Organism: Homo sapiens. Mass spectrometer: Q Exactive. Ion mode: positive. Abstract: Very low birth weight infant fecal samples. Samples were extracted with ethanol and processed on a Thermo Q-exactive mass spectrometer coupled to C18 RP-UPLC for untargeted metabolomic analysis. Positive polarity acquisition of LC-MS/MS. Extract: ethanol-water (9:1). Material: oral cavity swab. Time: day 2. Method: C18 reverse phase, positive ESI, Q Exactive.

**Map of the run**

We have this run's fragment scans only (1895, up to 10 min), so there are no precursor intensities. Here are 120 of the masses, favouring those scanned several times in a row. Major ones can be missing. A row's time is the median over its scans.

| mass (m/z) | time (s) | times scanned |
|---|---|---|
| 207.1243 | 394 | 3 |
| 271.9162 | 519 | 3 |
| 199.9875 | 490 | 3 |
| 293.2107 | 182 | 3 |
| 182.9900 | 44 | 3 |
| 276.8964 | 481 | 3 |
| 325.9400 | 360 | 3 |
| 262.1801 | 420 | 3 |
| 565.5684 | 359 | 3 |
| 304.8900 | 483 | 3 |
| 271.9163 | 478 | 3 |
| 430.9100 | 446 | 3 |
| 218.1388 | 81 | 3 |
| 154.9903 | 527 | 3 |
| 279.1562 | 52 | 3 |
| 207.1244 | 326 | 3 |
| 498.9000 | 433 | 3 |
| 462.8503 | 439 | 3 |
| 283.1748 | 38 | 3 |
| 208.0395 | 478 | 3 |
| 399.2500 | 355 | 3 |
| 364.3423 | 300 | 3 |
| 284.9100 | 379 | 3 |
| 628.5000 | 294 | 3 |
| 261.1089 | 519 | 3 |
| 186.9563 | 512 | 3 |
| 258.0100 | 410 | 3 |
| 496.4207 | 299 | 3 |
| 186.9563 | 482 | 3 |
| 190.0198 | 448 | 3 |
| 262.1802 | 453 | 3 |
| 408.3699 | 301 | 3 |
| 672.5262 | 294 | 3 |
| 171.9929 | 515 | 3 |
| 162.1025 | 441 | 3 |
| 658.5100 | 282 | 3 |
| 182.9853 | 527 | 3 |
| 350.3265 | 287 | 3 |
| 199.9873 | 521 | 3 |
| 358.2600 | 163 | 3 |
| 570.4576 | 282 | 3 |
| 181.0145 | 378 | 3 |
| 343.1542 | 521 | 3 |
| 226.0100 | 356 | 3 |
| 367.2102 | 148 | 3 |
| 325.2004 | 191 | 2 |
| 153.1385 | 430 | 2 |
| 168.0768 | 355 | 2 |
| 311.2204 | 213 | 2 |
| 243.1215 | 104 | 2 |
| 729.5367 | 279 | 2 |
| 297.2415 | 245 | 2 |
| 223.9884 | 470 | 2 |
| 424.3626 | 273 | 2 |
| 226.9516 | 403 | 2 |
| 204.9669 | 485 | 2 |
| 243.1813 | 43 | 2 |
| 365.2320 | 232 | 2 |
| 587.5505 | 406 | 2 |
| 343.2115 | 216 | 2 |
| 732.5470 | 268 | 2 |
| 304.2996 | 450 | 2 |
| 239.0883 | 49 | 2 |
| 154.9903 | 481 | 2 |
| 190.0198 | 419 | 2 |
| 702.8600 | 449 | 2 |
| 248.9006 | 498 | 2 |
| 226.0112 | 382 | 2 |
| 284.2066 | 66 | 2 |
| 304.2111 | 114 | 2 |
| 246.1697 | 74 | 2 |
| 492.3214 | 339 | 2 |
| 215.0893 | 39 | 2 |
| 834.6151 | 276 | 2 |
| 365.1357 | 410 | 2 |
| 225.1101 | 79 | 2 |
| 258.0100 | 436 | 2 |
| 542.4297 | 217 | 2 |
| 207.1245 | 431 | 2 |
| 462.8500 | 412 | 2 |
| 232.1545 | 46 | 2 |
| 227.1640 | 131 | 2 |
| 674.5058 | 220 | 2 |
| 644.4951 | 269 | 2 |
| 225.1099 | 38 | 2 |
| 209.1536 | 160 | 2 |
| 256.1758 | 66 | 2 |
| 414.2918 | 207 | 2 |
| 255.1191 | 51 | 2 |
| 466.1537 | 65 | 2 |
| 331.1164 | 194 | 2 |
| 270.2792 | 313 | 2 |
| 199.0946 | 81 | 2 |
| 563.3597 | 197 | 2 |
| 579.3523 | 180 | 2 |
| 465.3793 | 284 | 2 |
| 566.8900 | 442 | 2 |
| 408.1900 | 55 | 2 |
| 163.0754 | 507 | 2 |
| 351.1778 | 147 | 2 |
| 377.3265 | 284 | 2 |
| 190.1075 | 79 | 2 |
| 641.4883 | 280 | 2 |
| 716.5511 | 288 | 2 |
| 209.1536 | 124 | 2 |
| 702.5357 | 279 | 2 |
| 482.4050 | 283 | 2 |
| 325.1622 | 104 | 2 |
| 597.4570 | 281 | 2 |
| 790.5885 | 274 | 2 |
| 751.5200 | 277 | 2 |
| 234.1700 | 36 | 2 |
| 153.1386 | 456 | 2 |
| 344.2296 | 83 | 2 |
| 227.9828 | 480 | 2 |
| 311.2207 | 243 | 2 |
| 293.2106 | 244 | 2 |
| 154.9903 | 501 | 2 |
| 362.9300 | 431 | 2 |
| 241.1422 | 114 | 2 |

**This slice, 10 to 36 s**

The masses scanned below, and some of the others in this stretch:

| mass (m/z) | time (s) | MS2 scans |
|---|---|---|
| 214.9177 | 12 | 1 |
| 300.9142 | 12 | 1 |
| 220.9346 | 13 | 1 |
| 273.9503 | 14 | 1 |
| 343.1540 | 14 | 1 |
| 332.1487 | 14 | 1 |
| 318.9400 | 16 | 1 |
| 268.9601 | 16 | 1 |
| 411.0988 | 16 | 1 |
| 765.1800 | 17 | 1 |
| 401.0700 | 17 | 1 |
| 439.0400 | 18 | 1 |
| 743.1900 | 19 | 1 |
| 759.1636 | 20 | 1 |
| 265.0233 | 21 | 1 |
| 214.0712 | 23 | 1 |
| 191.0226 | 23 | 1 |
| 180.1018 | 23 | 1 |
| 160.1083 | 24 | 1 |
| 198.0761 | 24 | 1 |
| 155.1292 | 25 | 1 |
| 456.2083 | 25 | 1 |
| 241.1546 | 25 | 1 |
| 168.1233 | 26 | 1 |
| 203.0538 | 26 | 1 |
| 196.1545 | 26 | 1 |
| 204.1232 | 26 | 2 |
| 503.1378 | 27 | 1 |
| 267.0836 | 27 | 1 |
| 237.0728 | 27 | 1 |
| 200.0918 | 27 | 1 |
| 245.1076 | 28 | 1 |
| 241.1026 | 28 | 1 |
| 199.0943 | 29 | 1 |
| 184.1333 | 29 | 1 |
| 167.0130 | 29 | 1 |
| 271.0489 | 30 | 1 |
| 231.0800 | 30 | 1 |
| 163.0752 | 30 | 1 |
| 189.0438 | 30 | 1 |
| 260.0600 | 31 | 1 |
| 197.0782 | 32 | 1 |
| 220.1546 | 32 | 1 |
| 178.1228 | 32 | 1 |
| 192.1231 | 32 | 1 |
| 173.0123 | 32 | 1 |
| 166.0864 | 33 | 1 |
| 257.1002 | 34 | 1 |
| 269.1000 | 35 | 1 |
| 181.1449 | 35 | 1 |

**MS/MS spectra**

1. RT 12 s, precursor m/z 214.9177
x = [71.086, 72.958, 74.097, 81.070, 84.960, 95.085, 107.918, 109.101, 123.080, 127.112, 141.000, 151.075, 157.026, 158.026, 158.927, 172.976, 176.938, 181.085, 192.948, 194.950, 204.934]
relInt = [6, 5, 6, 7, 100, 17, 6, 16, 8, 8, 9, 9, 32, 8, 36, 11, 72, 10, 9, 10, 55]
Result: Likely inorganic or metal-containing ion.

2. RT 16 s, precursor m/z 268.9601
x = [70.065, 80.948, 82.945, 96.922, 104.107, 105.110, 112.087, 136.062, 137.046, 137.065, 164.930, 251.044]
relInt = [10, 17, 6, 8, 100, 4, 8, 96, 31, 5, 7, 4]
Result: No annotation.

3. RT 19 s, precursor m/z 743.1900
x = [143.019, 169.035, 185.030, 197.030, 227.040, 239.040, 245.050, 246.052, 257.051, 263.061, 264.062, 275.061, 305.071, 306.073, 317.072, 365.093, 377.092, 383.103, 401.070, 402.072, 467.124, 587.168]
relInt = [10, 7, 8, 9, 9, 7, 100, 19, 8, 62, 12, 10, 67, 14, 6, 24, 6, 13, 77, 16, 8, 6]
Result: Formula candidates: C28H39O23+, score 0.16.

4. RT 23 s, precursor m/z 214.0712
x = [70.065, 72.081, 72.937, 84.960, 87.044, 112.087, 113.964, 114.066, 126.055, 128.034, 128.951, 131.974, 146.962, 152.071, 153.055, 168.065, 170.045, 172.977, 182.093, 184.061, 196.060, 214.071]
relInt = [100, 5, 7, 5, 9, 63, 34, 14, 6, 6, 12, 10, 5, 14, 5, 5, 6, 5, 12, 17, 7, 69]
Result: Ion C9H12NO5+, likely [M+H]+ of C9H11NO5; structure open.

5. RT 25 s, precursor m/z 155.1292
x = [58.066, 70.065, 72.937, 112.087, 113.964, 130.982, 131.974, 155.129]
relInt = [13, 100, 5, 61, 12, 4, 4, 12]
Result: Ion C7H15N4+, likely [M+H]+ of C7H14N4; structure open.
Assigned peaks: 155.129 = C7H15N4+ precursor; 112.087 = C5H10N3+; 70.065 = C4H8N+; 58.066 = C3H8N+

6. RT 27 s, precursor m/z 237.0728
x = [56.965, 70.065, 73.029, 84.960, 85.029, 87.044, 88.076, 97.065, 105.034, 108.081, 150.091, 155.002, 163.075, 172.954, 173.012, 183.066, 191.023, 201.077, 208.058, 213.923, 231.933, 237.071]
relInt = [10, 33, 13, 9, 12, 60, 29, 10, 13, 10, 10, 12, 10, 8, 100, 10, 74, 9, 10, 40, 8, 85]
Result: By mass alone: 87.044 C4H7O2+, 85.029 C4H5O2+, 73.029 C3H5O2+.

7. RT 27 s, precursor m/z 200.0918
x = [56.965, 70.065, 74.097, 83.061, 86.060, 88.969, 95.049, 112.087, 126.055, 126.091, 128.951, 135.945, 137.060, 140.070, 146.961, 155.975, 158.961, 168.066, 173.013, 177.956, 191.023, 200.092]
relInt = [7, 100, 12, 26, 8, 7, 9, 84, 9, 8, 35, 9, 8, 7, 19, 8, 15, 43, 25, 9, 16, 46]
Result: Composition C9H14NO4+; not identified further.

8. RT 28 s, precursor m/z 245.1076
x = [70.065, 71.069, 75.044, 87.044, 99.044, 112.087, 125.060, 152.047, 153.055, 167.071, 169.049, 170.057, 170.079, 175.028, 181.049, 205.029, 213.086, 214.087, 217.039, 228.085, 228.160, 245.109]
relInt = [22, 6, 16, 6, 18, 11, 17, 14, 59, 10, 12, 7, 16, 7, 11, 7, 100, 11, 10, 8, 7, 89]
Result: By mass alone: 70.065 C4H8N+. Often a marker: 70.065 (proline immonium); isomers are possible.

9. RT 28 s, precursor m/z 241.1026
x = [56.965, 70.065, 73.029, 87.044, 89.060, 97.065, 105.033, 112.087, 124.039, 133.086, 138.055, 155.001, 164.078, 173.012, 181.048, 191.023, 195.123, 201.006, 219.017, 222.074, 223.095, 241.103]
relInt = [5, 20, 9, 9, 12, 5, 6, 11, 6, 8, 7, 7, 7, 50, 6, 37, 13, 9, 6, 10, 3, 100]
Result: By mass alone: 112.087 C5H10N3+, 97.065 C6H9O+, 89.060 C4H9O2+, 87.044 C4H7O2+, 73.029 C3H5O2+, 70.065 C4H8N+. Often a marker: 89.060 (polyethylene glycol unit), 70.065 (proline immonium); isomers are possible.

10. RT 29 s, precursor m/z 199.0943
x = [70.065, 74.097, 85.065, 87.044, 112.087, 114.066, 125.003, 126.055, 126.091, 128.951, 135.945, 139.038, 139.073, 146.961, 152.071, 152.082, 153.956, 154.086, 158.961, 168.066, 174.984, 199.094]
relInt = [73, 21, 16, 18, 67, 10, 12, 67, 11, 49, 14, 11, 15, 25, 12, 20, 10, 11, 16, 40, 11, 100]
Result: Losses from the precursor: C2H4O2 to 139.073. By mass alone: 87.044 C4H7O2+, 85.065 C5H9O+, 70.065 C4H8N+. Often a marker: 70.065 (proline immonium); isomers are possible.

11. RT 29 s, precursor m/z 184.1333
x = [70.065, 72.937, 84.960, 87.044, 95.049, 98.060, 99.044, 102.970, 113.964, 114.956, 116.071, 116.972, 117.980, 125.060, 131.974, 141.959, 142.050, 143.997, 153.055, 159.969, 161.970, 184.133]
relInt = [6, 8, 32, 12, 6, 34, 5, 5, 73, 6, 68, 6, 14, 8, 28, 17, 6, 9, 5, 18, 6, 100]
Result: Ion C10H18NO2+, likely [M+H]+ of C10H17NO2; structure open.

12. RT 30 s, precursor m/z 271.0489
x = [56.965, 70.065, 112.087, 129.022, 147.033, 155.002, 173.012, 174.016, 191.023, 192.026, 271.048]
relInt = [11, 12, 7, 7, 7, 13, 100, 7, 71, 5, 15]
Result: Likely metal adduct ion.

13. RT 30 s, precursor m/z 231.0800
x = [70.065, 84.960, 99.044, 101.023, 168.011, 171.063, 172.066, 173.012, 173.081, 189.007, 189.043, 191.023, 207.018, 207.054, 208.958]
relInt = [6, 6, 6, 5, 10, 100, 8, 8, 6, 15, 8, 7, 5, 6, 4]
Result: By mass alone: 99.044 C5H7O2+, 70.065 C4H8N+.

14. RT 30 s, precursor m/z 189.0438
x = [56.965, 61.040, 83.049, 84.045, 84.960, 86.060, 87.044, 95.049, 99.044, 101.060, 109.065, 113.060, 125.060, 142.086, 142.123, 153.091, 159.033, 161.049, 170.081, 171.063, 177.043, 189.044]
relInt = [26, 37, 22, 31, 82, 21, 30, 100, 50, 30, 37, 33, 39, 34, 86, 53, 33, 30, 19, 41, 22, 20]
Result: Losses from the precursor: CO to 161.049, CH2O to 159.033. By mass alone: 109.065 C7H9O+, 99.044 C5H7O2+, 87.044 C4H7O2+, 86.060 C4H8NO+, 84.045 C4H6NO+, 83.049 C5H7O+. Often a marker: 84.045 (glutamate or glutamine fragment); isomers are possible.

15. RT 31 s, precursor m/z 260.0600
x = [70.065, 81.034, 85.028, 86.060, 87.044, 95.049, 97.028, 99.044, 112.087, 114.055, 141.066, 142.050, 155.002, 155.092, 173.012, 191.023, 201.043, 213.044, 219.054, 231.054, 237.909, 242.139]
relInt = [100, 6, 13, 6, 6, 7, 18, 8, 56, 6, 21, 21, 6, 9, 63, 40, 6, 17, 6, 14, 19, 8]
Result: By mass alone: 142.050 C6H8NO3+, 114.055 C5H8NO2+, 87.044 C4H7O2+, 86.060 C4H8NO+, 85.028 C4H5O2+, 81.034 C5H5O+, 70.065 C4H8N+. Often a marker: 70.065 (proline immonium); isomers are possible.

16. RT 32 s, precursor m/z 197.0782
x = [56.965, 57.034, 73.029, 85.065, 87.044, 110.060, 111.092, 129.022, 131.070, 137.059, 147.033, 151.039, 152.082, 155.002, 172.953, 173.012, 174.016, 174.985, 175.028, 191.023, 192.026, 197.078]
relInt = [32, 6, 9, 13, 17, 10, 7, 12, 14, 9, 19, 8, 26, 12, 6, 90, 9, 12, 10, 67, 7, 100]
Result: Best ion formula, uncertain: C8H14NaO4+. This scan alone may not settle the call. Some main peaks are unassigned, so the spectrum may be mixed.

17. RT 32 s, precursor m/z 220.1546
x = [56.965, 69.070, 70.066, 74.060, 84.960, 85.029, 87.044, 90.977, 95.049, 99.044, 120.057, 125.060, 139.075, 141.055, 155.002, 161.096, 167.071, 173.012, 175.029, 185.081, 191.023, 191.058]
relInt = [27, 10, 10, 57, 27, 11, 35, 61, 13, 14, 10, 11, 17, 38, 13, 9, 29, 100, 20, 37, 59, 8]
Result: Composition C10H22NO4+; not identified further. This scan alone may not settle the call. Some main peaks are unassigned, so the spectrum may be mixed.

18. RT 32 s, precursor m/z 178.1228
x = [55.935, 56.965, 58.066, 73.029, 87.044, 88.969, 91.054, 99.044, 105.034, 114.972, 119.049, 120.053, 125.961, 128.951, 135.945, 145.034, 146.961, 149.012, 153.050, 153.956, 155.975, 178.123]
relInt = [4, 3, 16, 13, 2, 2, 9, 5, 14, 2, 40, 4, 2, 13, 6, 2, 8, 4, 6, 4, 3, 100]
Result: Ion C11H16NO+, likely [M]+ of C11H16NO; structure open.
Assigned peaks: 178.123 = C11H16NO+ precursor; 119.049 = C8H7O+; 105.034 = C7H5O+; 91.054 = C7H7+; 58.066 = C3H8N+
Structure candidates for C11H16NO [M]+, most likely first: trimethyl(phenacyl)azanium, C[N+](C)(C)CC(=O)c1ccccc1: 0.51; other: 0.49

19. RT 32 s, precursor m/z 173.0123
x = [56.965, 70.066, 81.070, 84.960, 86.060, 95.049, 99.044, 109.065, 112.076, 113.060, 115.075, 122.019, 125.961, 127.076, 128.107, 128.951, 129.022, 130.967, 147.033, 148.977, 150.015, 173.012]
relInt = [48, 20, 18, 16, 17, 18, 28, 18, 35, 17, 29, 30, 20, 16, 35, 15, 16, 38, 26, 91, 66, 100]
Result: Losses from the precursor: C3H6 to 130.967, CO2 to 129.022.

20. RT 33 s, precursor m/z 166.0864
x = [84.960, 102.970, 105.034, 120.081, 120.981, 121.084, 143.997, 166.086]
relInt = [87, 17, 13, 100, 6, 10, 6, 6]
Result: Likely Phenylalanine, NC(Cc1ccccc1)C(=O)O (C9H11NO2, [M+H]+).
Assigned peaks: 166.086 = C9H12NO2+ precursor; 120.081 = C8H10N+ phenylalanine immonium; 105.034 = C7H5O+
Structure candidates for C9H11NO2 [M+H]+, most likely first: Phenylalanine, NC(Cc1ccccc1)C(=O)O: 0.83; other: 0.17

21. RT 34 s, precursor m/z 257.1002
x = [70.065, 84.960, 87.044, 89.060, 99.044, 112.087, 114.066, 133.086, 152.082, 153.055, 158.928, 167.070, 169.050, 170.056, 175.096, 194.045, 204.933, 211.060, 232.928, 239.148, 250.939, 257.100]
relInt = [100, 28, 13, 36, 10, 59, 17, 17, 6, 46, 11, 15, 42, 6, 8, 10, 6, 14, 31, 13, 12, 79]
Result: By mass alone: 152.082 C7H10N3O+, 89.060 C4H9O2+, 87.044 C4H7O2+, 70.065 C4H8N+. Often a marker: 89.060 (polyethylene glycol unit), 70.065 (proline immonium); isomers are possible.

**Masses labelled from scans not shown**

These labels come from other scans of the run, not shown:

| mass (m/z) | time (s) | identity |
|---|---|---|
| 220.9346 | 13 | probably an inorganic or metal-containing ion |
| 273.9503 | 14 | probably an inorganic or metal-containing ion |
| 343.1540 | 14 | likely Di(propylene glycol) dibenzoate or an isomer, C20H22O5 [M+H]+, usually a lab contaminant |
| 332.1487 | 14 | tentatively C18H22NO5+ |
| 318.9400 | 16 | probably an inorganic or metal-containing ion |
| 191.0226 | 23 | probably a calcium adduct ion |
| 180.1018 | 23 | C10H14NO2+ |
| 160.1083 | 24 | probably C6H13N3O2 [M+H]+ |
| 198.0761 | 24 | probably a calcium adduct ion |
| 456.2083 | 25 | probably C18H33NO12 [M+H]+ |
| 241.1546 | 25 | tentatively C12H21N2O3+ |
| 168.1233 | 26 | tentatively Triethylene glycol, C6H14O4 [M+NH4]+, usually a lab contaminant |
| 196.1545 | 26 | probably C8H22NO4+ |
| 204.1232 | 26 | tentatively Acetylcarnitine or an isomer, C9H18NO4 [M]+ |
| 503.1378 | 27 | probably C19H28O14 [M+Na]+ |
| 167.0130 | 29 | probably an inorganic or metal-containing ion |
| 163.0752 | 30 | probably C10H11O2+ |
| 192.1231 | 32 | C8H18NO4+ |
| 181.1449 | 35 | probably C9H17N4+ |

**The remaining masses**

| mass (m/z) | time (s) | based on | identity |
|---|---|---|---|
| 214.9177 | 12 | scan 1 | probably an inorganic or metal-containing ion |
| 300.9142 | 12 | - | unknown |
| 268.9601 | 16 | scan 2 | unknown |
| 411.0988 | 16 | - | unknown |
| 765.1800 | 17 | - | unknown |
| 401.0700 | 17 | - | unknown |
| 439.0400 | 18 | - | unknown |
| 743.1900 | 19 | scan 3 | unknown |
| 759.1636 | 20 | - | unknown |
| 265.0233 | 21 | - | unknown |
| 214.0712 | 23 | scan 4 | probably C9H11NO5 [M+H]+ |
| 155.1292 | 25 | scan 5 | probably C7H14N4 [M+H]+ |
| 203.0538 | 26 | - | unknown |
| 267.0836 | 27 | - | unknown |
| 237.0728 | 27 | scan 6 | unknown |
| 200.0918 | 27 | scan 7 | probably C9H14NO4+ |
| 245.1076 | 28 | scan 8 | unknown |
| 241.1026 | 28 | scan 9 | unknown |
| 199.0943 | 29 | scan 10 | unknown |
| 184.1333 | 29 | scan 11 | probably C10H17NO2 [M+H]+ |
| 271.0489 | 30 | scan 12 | probably a metal adduct ion |
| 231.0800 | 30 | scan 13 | unknown |
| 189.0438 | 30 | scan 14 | unknown |
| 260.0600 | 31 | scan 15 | unknown |
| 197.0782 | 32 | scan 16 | tentatively C8H14NaO4+ (the spectrum may be mixed) |
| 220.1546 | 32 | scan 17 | probably C10H22NO4+ (the spectrum may be mixed) |
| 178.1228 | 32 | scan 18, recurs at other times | probably C11H16NO [M]+ (perhaps background, or a peak's tail) |
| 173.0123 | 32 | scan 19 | unknown |
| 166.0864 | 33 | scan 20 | likely Phenylalanine, C9H11NO2 [M+H]+ |
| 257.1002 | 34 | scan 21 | unknown |
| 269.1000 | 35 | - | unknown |